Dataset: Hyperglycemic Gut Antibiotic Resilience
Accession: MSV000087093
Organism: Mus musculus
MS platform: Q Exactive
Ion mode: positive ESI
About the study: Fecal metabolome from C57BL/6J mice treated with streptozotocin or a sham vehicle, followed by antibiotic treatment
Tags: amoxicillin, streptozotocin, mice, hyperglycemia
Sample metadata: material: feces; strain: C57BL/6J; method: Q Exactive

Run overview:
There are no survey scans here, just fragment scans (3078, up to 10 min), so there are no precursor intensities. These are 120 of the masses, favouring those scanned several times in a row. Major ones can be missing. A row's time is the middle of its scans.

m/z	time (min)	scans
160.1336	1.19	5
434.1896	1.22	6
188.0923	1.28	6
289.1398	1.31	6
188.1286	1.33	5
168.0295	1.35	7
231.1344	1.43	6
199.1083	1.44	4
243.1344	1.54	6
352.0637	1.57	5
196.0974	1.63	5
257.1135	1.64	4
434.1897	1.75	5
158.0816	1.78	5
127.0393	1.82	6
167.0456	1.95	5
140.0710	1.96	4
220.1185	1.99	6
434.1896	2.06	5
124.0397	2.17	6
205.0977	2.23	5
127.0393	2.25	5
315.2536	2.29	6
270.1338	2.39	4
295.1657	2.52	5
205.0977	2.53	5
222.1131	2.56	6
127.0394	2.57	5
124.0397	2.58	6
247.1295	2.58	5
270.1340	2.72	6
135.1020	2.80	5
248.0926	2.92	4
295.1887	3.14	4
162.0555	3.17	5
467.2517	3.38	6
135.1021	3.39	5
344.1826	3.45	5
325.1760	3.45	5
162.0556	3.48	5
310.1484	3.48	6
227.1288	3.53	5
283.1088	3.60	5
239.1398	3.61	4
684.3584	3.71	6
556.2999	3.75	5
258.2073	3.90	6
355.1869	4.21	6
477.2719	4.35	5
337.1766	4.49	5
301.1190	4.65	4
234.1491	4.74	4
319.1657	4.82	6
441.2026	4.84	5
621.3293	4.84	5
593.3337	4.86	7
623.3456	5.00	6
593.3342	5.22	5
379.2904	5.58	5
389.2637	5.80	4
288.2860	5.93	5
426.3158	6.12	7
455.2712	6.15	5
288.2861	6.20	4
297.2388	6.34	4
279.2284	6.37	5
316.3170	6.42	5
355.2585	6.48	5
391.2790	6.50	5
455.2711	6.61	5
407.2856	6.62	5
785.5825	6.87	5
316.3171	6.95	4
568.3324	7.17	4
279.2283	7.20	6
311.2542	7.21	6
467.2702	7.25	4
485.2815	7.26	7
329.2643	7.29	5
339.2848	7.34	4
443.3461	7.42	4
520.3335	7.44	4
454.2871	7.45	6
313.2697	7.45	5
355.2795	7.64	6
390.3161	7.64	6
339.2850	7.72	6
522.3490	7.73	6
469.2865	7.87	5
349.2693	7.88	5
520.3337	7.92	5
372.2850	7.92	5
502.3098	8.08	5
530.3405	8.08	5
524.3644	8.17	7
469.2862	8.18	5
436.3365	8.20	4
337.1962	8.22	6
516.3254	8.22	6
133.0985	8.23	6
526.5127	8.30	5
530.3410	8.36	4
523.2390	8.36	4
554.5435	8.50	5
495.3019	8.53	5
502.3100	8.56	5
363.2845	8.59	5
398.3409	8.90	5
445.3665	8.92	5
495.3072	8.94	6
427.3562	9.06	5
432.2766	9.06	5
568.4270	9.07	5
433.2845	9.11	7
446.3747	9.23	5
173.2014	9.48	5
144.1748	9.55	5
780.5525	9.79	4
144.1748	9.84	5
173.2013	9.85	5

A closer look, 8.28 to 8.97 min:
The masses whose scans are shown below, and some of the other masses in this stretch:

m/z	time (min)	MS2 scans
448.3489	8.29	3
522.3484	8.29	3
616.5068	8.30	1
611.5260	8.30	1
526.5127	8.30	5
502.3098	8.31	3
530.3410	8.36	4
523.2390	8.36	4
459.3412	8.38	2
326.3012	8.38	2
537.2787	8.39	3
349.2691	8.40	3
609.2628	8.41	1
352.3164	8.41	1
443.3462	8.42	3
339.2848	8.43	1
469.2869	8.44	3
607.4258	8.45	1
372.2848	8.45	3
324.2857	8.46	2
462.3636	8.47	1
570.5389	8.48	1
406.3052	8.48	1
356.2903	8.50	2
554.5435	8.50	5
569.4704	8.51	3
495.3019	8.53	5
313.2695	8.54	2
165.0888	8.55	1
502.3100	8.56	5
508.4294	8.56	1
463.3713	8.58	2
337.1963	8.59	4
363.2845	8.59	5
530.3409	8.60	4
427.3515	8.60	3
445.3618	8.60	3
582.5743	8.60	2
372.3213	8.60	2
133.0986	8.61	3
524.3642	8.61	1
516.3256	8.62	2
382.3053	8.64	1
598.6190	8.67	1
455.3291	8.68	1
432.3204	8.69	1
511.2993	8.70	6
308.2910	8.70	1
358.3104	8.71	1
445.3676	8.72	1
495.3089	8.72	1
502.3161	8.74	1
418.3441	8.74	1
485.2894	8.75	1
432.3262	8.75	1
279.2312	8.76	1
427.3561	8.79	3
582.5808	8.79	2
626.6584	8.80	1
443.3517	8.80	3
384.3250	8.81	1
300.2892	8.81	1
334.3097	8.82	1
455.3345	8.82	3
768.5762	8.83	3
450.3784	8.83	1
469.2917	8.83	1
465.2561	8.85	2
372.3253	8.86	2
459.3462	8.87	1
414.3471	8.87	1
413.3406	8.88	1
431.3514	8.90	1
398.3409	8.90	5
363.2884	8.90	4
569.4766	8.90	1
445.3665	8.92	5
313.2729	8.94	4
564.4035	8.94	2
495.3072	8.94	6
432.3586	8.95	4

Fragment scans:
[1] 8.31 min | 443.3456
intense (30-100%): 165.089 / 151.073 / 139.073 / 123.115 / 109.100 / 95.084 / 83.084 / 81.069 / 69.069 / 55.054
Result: Fragments with one fitting formula: 83.084 C6H11+, 69.069 C5H9+, 55.054 C4H7+. Formula: undetermined. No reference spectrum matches.

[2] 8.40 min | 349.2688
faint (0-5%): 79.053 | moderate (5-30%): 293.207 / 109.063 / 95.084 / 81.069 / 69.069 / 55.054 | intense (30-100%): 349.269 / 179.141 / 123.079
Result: Precursor loses C4H8 to 293.207. Fragments with one fitting formula: 69.069 C5H9+, 55.054 C4H7+. Formula: undetermined. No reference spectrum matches.

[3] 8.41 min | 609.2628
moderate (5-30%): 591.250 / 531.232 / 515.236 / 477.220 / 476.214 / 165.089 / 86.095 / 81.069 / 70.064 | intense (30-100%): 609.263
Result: Precursor loses H2O to 591.250, C5H8O4 to 477.220. Fragments with one fitting formula: 86.095 C5H12N+, 70.064 C4H8N+. Often a marker: 86.095 (leucine or isoleucine immonium), 70.064 (proline immonium); isomers are possible. Tentative formulas, best first: C36H37N2O7+ 0.17. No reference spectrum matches.

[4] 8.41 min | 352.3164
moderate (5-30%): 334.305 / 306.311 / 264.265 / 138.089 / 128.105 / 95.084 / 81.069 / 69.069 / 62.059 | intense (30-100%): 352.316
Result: Precursor loses H2O to 334.305, CH2O2 to 306.311. Fragments with one fitting formula: 69.069 C5H9+, 62.059 C2H8NO+. Formula: undetermined. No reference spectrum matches.

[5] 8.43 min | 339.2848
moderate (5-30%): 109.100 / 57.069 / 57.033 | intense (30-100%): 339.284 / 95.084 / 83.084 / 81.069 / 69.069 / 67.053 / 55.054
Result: Fragments with one fitting formula: 83.084 C6H11+, 69.069 C5H9+, 57.069 C4H9+, 57.033 C3H5O+, 55.054 C4H7+. Formula: undetermined. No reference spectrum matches.

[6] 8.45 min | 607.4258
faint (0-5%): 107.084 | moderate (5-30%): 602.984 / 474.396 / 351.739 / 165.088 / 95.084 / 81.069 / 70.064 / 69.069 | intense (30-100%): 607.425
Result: Fragments with one fitting formula: 70.064 C4H8N+, 69.069 C5H9+. Often a marker: 70.064 (proline immonium); isomers are possible. Formula: undetermined. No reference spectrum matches.

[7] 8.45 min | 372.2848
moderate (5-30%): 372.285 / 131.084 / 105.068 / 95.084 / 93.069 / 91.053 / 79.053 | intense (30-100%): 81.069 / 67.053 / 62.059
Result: Fragments with one fitting formula: 62.059 C2H8NO+. Formula: undetermined. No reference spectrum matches.

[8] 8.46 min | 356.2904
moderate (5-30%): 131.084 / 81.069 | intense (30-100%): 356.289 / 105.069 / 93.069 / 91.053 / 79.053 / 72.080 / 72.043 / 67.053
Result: Fragments with one fitting formula: 72.080 C4H10N+, 72.043 C3H6NO+. Tentative formulas, best first: C19H38N3O3+ 0.18. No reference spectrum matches.

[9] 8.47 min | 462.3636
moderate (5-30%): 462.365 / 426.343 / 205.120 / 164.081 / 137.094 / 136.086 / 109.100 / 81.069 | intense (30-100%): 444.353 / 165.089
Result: Best ion formula, uncertain: C29H49O4+. The selected precursor is its M+1 isotope peak.

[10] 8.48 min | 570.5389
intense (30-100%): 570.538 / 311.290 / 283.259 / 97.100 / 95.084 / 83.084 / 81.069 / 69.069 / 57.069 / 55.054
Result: Fragments with one fitting formula: 97.100 C7H13+, 83.084 C6H11+, 69.069 C5H9+, 57.069 C4H9+, 55.054 C4H7+. Formula: undetermined. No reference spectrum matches.

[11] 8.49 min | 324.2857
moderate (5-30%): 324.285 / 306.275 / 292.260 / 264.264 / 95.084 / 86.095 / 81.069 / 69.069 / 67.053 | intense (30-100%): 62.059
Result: Fragments with one fitting formula: 86.095 C5H12N+, 69.069 C5H9+, 62.059 C2H8NO+. Formula: undetermined. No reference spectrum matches.

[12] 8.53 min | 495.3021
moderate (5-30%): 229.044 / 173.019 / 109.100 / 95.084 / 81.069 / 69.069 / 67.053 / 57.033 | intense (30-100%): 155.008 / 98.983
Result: Fragments with one fitting formula: 69.069 C5H9+, 57.033 C3H5O+. Formula: undetermined. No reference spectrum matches.

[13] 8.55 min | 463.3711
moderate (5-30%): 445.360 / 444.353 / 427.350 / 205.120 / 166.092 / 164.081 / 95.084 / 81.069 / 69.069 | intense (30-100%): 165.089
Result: Precursor loses H2O to 445.360, 2 H2O to 427.350. Fragments with one fitting formula: 69.069 C5H9+. Formula: undetermined. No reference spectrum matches.

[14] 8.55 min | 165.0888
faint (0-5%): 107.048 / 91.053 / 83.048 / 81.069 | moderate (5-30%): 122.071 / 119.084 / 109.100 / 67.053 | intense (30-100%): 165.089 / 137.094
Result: Precursor loses CO to 137.094, CH2O2 to 119.084. Tentative formulas, best first: C8H14NaO2+ 0.10. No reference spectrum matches.

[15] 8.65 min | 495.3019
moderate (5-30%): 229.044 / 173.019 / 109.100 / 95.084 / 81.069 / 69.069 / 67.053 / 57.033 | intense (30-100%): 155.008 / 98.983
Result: Fragments with one fitting formula: 69.069 C5H9+, 57.033 C3H5O+. Formula: undetermined. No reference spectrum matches.

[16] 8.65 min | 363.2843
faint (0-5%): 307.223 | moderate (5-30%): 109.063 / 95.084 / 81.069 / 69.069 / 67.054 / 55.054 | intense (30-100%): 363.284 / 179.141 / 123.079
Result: Fragments with one fitting formula: 69.069 C5H9+, 55.054 C4H7+. Formula: undetermined. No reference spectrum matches.

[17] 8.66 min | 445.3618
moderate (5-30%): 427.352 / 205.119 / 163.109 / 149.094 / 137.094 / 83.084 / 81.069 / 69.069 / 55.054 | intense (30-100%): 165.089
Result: Precursor loses H2O to 427.352. Fragments with one fitting formula: 83.084 C6H11+, 69.069 C5H9+, 55.054 C4H7+. Formula: undetermined. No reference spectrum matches.

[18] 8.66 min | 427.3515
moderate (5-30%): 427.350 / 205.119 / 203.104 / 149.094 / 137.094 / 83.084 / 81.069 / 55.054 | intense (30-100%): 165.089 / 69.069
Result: Fragments with one fitting formula: 83.084 C6H11+, 69.069 C5H9+, 55.054 C4H7+. Formula: undetermined. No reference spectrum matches.

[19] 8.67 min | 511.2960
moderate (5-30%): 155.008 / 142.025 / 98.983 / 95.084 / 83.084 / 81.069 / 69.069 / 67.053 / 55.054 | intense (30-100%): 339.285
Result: Fragments with one fitting formula: 83.084 C6H11+, 69.069 C5H9+, 55.054 C4H7+. Formula: undetermined. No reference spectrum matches.

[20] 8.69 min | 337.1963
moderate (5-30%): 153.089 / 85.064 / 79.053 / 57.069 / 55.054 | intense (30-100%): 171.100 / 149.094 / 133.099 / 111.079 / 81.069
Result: Fragments with one fitting formula: 57.069 C4H9+, 55.054 C4H7+. Formula: undetermined. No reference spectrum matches.

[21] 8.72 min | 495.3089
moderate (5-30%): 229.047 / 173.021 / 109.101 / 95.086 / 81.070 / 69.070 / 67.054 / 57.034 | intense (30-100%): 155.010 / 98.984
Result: C24H48O8P+; most likely C24H47O8P as [M+H]+. No structure assigned. Likely class: Glycerophospholipids.
Peak formulas, by exact mass:
  229.047: C6H14O7P+
  173.021: C3H10O6P+
  155.010: C3H8O5P+
  109.101: C8H13+
  98.984: H4O4P+
  95.086: C7H11+
  81.070: C6H9+
  69.070: C5H9+
  67.054: C5H7+
  57.034: C3H5O+

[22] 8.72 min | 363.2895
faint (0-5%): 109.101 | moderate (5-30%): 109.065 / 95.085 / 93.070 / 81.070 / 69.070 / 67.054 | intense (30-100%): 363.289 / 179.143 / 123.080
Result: [M+H]+ of C23H38O3; a weak lead is methyl 11-(3,4-dimethyl-5-pentylfuran-2-yl)undec-10-enoate, CCCCCc1oc(C=CCCCCCCCCC(=O)OC)c(C)c1C or something close to it. Likely class: Fatty Acyls.
Peak formulas, by exact mass:
  363.289: C23H39O3+ precursor
  179.143: C12H19O+
  123.080: C8H11O+
  109.101: C8H13+
  109.065: C7H9O+
  95.085: C7H11+
  93.070: C7H9+
  81.070: C6H9+
  69.070: C5H9+
  67.054: C5H7+

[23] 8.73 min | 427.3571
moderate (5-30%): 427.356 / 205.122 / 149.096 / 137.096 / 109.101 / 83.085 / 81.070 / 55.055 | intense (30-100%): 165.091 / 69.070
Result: C29H47O2+; most likely C29H46O2 as [M+H]+. No structure assigned. Likely class: Prenol lipids.
Peak formulas, by exact mass:
  427.356: C29H47O2+ precursor
  205.122: C13H17O2+
  165.091: C10H13O2+
  149.096: C10H13O+
  137.096: C9H13O+
  109.101: C8H13+
  83.085: C6H11+
  81.070: C6H9+
  69.070: C5H9+
  55.055: C4H7+
Ranked candidates for C29H46O2 [M+H]+:
  0.49 CC(C)=CCCC(C)=CCCC(C)CCCC1(C)CCc2c(C)c(O)c(C)c(C)c2O1
  0.51 not listed

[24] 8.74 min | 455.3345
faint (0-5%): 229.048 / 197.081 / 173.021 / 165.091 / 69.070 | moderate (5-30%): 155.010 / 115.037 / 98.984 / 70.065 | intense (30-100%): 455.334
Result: Fragments with one fitting formula: 70.065 C4H8N+, 69.070 C5H9+. Often a marker: 70.065 (proline immonium); isomers are possible. Formula: undetermined. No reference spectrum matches.

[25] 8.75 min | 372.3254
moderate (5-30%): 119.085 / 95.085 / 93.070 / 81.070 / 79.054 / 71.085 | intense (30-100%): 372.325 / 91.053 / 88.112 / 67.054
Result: Best ion formula, uncertain: C25H42NO+. This scan alone may not settle the call.
Peak formulas, by exact mass:
  372.325: C25H42NO+ precursor
  119.085: C9H11+
  95.085: C7H11+
  93.070: C7H9+
  91.053: C7H7+
  88.112: C5H14N+
  81.070: C6H9+
  79.054: C6H7+
  71.085: C5H11+
  67.054: C5H7+
Ranked candidates:
  0.06 amylamine-C20:5, CCC=CCC=CCC=CCC=CCC=CCCCC(=O)NCCCCC as [M+H]+
  0.05 CCCCCNC(=O)CCCC=CCC=CCC=CC=CC(O)CCCCC as [M+H-H2O]+ (in silico)
  0.89 not listed

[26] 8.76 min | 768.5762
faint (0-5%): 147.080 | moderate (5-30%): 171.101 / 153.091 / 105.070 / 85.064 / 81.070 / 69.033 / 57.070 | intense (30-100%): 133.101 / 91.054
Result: C47H78NO7+; most likely C47H74O7 as [M+NH4]+. No structure assigned.
Peak formulas, by exact mass:
  171.101: C9H15O3+
  153.091: C9H13O2+
  147.080: C10H11O+
  133.101: C10H13+
  105.070: C8H9+
  91.054: C7H7+
  85.064: C5H9O+
  81.070: C6H9+
  69.033: C4H5O+
  57.070: C4H9+
Ranked candidates for C47H74O7 [M+NH4]+:
  0.08 CCCCCCCCCCCCCCCCCC(=O)OCC(O)C1OC(c2ccc(CCC)cc2)OC2C(CCC)OC(c3ccc(CCC)cc3)OC12 (in silico)
  0.05 CCCCCCCCCCCCCCCCCC(=O)OC(CO)C1OC(c2ccc(CCC)cc2)OC2C(CCC)OC(c3ccc(CCC)cc3)OC12 (in silico)
  0.87 not listed

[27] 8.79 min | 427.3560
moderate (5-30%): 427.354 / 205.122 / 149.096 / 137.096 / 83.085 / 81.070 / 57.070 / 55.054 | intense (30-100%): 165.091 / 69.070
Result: C29H47O2+; most likely C29H46O2 as [M+H]+. No structure assigned. Likely class: Prenol lipids.
Peak formulas, by exact mass:
  427.354: C29H47O2+ precursor
  205.122: C13H17O2+
  165.091: C10H13O2+
  149.096: C10H13O+
  137.096: C9H13O+
  83.085: C6H11+
  81.070: C6H9+
  69.070: C5H9+
  57.070: C4H9+
  55.054: C4H7+
Ranked candidates for C29H46O2 [M+H]+:
  0.49 CC(C)=CCCC(C)=CCCC(C)CCCC1(C)CCc2c(C)c(O)c(C)c(C)c2O1
  0.51 not listed

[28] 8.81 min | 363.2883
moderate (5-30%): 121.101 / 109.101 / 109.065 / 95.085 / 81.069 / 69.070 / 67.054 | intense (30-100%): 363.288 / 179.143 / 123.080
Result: [M+H]+ of C23H38O3; a weak lead is methyl 11-(3,4-dimethyl-5-pentylfuran-2-yl)undec-10-enoate, CCCCCc1oc(C=CCCCCCCCCC(=O)OC)c(C)c1C or something close to it. Likely class: Fatty Acyls.
Peak formulas, by exact mass:
  363.288: C23H39O3+ precursor
  179.143: C12H19O+
  123.080: C8H11O+
  121.101: C9H13+
  109.101: C8H13+
  109.065: C7H9O+
  95.085: C7H11+
  81.069: C6H9+
  69.070: C5H9+
  67.054: C5H7+

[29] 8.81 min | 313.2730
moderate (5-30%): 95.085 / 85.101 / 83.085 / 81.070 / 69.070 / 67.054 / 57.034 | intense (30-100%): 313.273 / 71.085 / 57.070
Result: Ion formula C19H37O3+; adduct and structure open. This scan alone may not settle the call.
Peak formulas, by exact mass:
  313.273: C19H37O3+ precursor
  95.085: C7H11+
  85.101: C6H13+
  83.085: C6H11+
  81.070: C6H9+
  71.085: C5H11+
  69.070: C5H9+
  67.054: C5H7+
  57.070: C4H9+
  57.034: C3H5O+

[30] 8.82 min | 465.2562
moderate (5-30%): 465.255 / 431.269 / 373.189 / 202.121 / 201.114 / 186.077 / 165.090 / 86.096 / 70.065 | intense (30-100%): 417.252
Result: Precursor loses CH4S to 417.252. Fragments with one fitting formula: 86.096 C5H12N+, 70.065 C4H8N+. Tentative formulas, best first: C28H37N2O2S+ 0.12. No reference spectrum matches.

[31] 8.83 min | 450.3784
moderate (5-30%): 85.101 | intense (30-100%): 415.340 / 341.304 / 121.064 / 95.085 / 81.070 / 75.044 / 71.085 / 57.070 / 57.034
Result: [M+NH4]+ of C24H48O6; a weak lead is 3-(2,3-Dihydroxypropoxy)-2-hydroxypropyl stearate, CCCCCCCCCCCCCCCCCC(=O)OCC(O)COCC(O)CO or something close to it. Likely class: Glycerolipids.
Peak formulas, by exact mass:
  415.340: C24H47O5+ (H2O + NH3 lost)
  341.304: C21H41O3+
  121.064: C8H9O+
  95.085: C7H11+
  85.101: C6H13+
  81.070: C6H9+
  75.044: C3H7O2+
  71.085: C5H11+
  57.070: C4H9+
  57.034: C3H5O+

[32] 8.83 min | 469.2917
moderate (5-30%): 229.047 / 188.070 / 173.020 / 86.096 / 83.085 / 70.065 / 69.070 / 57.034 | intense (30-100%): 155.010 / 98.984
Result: Fragments with one fitting formula: 86.096 C5H12N+, 83.085 C6H11+, 70.065 C4H8N+, 69.070 C5H9+, 57.034 C3H5O+. Often a marker: 70.065 (proline immonium); isomers are possible. Formula: undetermined. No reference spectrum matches.

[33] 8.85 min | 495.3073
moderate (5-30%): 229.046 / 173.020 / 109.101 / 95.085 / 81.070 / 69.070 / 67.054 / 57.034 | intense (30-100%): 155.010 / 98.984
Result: C24H48O8P+; most likely C24H47O8P as [M+H]+. No structure assigned. Likely class: Glycerophospholipids.
Peak formulas, by exact mass:
  229.046: C6H14O7P+
  173.020: C3H10O6P+
  155.010: C3H8O5P+
  109.101: C8H13+
  98.984: H4O4P+
  95.085: C7H11+
  81.070: C6H9+
  69.070: C5H9+
  67.054: C5H7+
  57.034: C3H5O+

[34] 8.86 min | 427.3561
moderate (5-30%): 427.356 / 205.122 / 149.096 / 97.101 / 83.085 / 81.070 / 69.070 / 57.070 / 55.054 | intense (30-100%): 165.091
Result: C29H47O2+; most likely C29H46O2 as [M+H]+. No structure assigned. Likely class: Prenol lipids.
Peak formulas, by exact mass:
  427.356: C29H47O2+ precursor
  205.122: C13H17O2+
  165.091: C10H13O2+
  149.096: C10H13O+
  97.101: C7H13+
  83.085: C6H11+
  81.070: C6H9+
  69.070: C5H9+
  57.070: C4H9+
  55.054: C4H7+
Ranked candidates for C29H46O2 [M+H]+:
  0.49 CC(C)=CCCC(C)=CCCC(C)CCCC1(C)CCc2c(C)c(O)c(C)c(C)c2O1
  0.51 not listed

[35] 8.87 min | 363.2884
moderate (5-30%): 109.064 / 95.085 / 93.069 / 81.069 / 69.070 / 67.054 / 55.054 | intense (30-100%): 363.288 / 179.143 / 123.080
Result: [M+H]+ of C23H38O3; a weak lead is methyl 11-(3,4-dimethyl-5-pentylfuran-2-yl)undec-10-enoate, CCCCCc1oc(C=CCCCCCCCCC(=O)OC)c(C)c1C or something close to it. Likely class: Fatty Acyls.
Peak formulas, by exact mass:
  363.288: C23H39O3+ precursor
  179.143: C12H19O+
  123.080: C8H11O+
  109.064: C7H9O+
  95.085: C7H11+
  93.069: C7H9+
  81.069: C6H9+
  69.070: C5H9+
  67.054: C5H7+
  55.054: C4H7+

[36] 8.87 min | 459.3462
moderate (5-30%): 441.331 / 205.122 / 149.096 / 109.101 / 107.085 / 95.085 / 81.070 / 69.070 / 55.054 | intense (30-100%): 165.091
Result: C29H47O4+; most likely C29H46O4 as [M+H]+. No structure assigned.
Peak formulas, by exact mass:
  205.122: C13H17O2+
  165.091: C10H13O2+
  149.096: C10H13O+
  109.101: C8H13+
  107.085: C8H11+
  95.085: C7H11+
  81.070: C6H9+
  69.070: C5H9+
  55.054: C4H7+
Ranked candidates for C29H46O4 [M+H]+:
  0.14 CC(=CCCC(C)CCCC(C)CCCC1(C)CCc2c(C)c(O)c(C)c(C)c2O1)C(=O)O (in silico)
  0.10 Cc1c(C)c2c(c(C=O)c1O)CCC(C)(C(=O)CCC(C)CCCC(C)CCCC(C)C)O2
  0.76 not listed

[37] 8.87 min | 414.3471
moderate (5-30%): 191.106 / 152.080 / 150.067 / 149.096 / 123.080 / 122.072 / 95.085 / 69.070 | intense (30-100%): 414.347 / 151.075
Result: Fragments with one fitting formula: 69.070 C5H9+. Tentative formulas, best first: C26H44N3O+ 0.18. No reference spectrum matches.

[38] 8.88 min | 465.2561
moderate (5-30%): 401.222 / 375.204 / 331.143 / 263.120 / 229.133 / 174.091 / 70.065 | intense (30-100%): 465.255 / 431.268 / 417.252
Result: Precursor loses H2S to 431.268, CH4S to 417.252. Fragments with one fitting formula: 70.065 C4H8N+. Often a marker: 70.065 (proline immonium); isomers are possible. Tentative formulas, best first: C28H37N2O2S+ 0.09. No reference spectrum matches.

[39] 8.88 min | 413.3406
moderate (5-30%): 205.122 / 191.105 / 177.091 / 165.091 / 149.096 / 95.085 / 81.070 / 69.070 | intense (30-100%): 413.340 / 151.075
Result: [M+H]+ of C28H44O2; a weak lead is CC(C)=CCCC(C)CCCC(C)=CCCC1(C)CCc2cc(O)c(C)c(C)c2O1 or something close to it. Likely class: Prenol lipids.
Peak formulas, by exact mass:
  413.340: C28H45O2+ precursor
  205.122: C13H17O2+
  191.105: C12H15O2+
  177.091: C11H13O2+
  165.091: C10H13O2+
  151.075: C9H11O2+
  149.096: C10H13O+
  95.085: C7H11+
  81.070: C6H9+
  69.070: C5H9+
Ranked candidates for C28H44O2 [M+H]+:
  0.37 CC(C)=CCCC(C)CCCC(C)=CCCC1(C)CCc2cc(O)c(C)c(C)c2O1
  0.20 CC(=CCCC1(C)CCc2c(C)c(O)cc(C)c2O1)CCC=C(C)CCCC(C)C
  0.03 C=CC(C(C)CCC=C(C)CCCC(C)C)C1(C)CCc2c(C)c(O)cc(C)c2O1
  0.40 not listed

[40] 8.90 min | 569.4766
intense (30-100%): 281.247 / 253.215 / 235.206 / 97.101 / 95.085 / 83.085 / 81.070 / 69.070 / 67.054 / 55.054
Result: Fragments with one fitting formula: 97.101 C7H13+, 95.085 C7H11+, 83.085 C6H11+, 81.070 C6H9+, 69.070 C5H9+, 67.054 C5H7+, 55.054 C4H7+. Formula: undetermined. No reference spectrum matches.

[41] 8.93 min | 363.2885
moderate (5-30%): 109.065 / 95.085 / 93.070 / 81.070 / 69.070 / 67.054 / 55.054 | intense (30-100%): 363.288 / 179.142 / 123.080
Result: [M+H]+ of C23H38O3; a weak lead is methyl 11-(3,4-dimethyl-5-pentylfuran-2-yl)undec-10-enoate, CCCCCc1oc(C=CCCCCCCCCC(=O)OC)c(C)c1C or something close to it. Likely class: Fatty Acyls.
Peak formulas, by exact mass:
  363.288: C23H39O3+ precursor
  179.142: C12H19O+
  123.080: C8H11O+
  109.065: C7H9O+
  95.085: C7H11+
  93.070: C7H9+
  81.070: C6H9+
  69.070: C5H9+
  67.054: C5H7+
  55.054: C4H7+

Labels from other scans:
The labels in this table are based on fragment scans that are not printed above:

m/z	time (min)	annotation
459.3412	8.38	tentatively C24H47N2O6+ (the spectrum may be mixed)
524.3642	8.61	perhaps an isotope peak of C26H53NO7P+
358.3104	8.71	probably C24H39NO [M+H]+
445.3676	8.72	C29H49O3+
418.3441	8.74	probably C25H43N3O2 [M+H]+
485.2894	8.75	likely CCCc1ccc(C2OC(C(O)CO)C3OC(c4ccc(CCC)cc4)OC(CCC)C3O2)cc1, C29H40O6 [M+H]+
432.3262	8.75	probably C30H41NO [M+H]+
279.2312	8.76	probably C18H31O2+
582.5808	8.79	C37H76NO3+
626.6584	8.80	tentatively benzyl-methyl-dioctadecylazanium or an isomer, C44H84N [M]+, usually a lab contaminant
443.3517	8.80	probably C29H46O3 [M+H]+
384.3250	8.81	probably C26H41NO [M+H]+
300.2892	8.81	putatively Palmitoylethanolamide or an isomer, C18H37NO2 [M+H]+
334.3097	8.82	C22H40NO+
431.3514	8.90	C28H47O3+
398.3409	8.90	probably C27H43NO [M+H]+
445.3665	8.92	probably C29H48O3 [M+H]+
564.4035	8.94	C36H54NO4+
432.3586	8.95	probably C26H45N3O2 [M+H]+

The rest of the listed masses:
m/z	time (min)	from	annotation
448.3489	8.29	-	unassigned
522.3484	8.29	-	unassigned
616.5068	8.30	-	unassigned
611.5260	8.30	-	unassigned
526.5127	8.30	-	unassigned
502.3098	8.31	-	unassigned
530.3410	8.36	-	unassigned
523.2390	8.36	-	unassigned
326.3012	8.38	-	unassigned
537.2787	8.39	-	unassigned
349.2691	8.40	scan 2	unassigned
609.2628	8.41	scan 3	unassigned
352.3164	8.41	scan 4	unassigned
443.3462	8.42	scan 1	unassigned
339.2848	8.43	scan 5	unassigned
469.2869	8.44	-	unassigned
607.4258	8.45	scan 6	unassigned
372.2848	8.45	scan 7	unassigned
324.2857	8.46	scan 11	unassigned
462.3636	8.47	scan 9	perhaps an isotope peak of C29H49O4+
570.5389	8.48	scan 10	unassigned
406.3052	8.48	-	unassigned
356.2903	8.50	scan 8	unassigned
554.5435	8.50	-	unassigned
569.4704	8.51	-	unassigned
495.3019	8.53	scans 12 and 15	unassigned
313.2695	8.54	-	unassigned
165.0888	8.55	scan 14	unassigned
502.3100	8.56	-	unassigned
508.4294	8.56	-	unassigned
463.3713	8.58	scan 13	unassigned
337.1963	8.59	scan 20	unassigned
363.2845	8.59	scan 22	tentatively methyl 11-(3,4-dimethyl-5-pentylfuran-2-yl)undec-10-enoate or an isomer, C23H38O3 [M+H]+
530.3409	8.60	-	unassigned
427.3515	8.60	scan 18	unassigned
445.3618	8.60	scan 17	unassigned
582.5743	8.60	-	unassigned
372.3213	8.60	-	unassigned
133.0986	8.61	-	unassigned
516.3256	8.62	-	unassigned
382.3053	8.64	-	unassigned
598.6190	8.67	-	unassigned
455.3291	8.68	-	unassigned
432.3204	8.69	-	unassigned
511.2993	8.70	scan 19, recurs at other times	unassigned (perhaps background, or a peak's tail)
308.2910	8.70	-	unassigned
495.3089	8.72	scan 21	probably C24H47O8P [M+H]+
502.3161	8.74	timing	probably [M+NH4]+ of the molecule that gives 485.2894 (C29H40O6)
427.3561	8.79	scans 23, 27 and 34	probably C29H46O2 [M+H]+
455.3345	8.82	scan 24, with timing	probably [M+Na]+ of the molecule that gives 450.3784 (C24H48O6), usually a lab contaminant
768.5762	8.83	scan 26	probably C47H74O7 [M+NH4]+
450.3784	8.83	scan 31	tentatively 3-(2,3-Dihydroxypropoxy)-2-hydroxypropyl stearate or an isomer, C24H48O6 [M+NH4]+, usually a lab contaminant
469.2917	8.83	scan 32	unassigned
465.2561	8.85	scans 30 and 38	unassigned
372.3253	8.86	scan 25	tentatively C25H42NO+
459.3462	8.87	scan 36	probably C29H46O4 [M+H]+
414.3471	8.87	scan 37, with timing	probably [M+H-H2O]+ of the molecule that gives 432.3586 (C26H45N3O2)
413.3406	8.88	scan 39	tentatively CC(C)=CCCC(C)CCCC(C)=CCCC1(C)CCc2cc(O)c(C)c(C)c2O1 or an isomer, C28H44O2 [M+H]+
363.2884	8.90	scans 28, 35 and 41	tentatively methyl 11-(3,4-dimethyl-5-pentylfuran-2-yl)undec-10-enoate or an isomer, C23H38O3 [M+H]+
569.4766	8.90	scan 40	unassigned
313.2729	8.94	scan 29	probably C19H37O3+
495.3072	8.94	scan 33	probably C24H47O8P [M+H]+

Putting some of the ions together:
- At 8.75 min, 2 masses probably come from one molecule, likely CCCc1ccc(C2OC(C(O)CO)C3OC(c4ccc(CCC)cc4)OC(CCC)C3O2)cc1 (C29H40O6): 485.2894 [M+H]+ and 502.3161 [M+NH4]+.
- At 8.83 min, 2 masses probably come from one molecule, tentatively 3-(2,3-Dihydroxypropoxy)-2-hydroxypropyl stearate or an isomer (C24H48O6), usually a lab contaminant: 450.3784 [M+NH4]+ and 455.3345 [M+Na]+.
- At 8.95 min, 2 masses probably come from one molecule, C26H45N3O2: 432.3586 [M+H]+ and 414.3471 [M+H-H2O]+.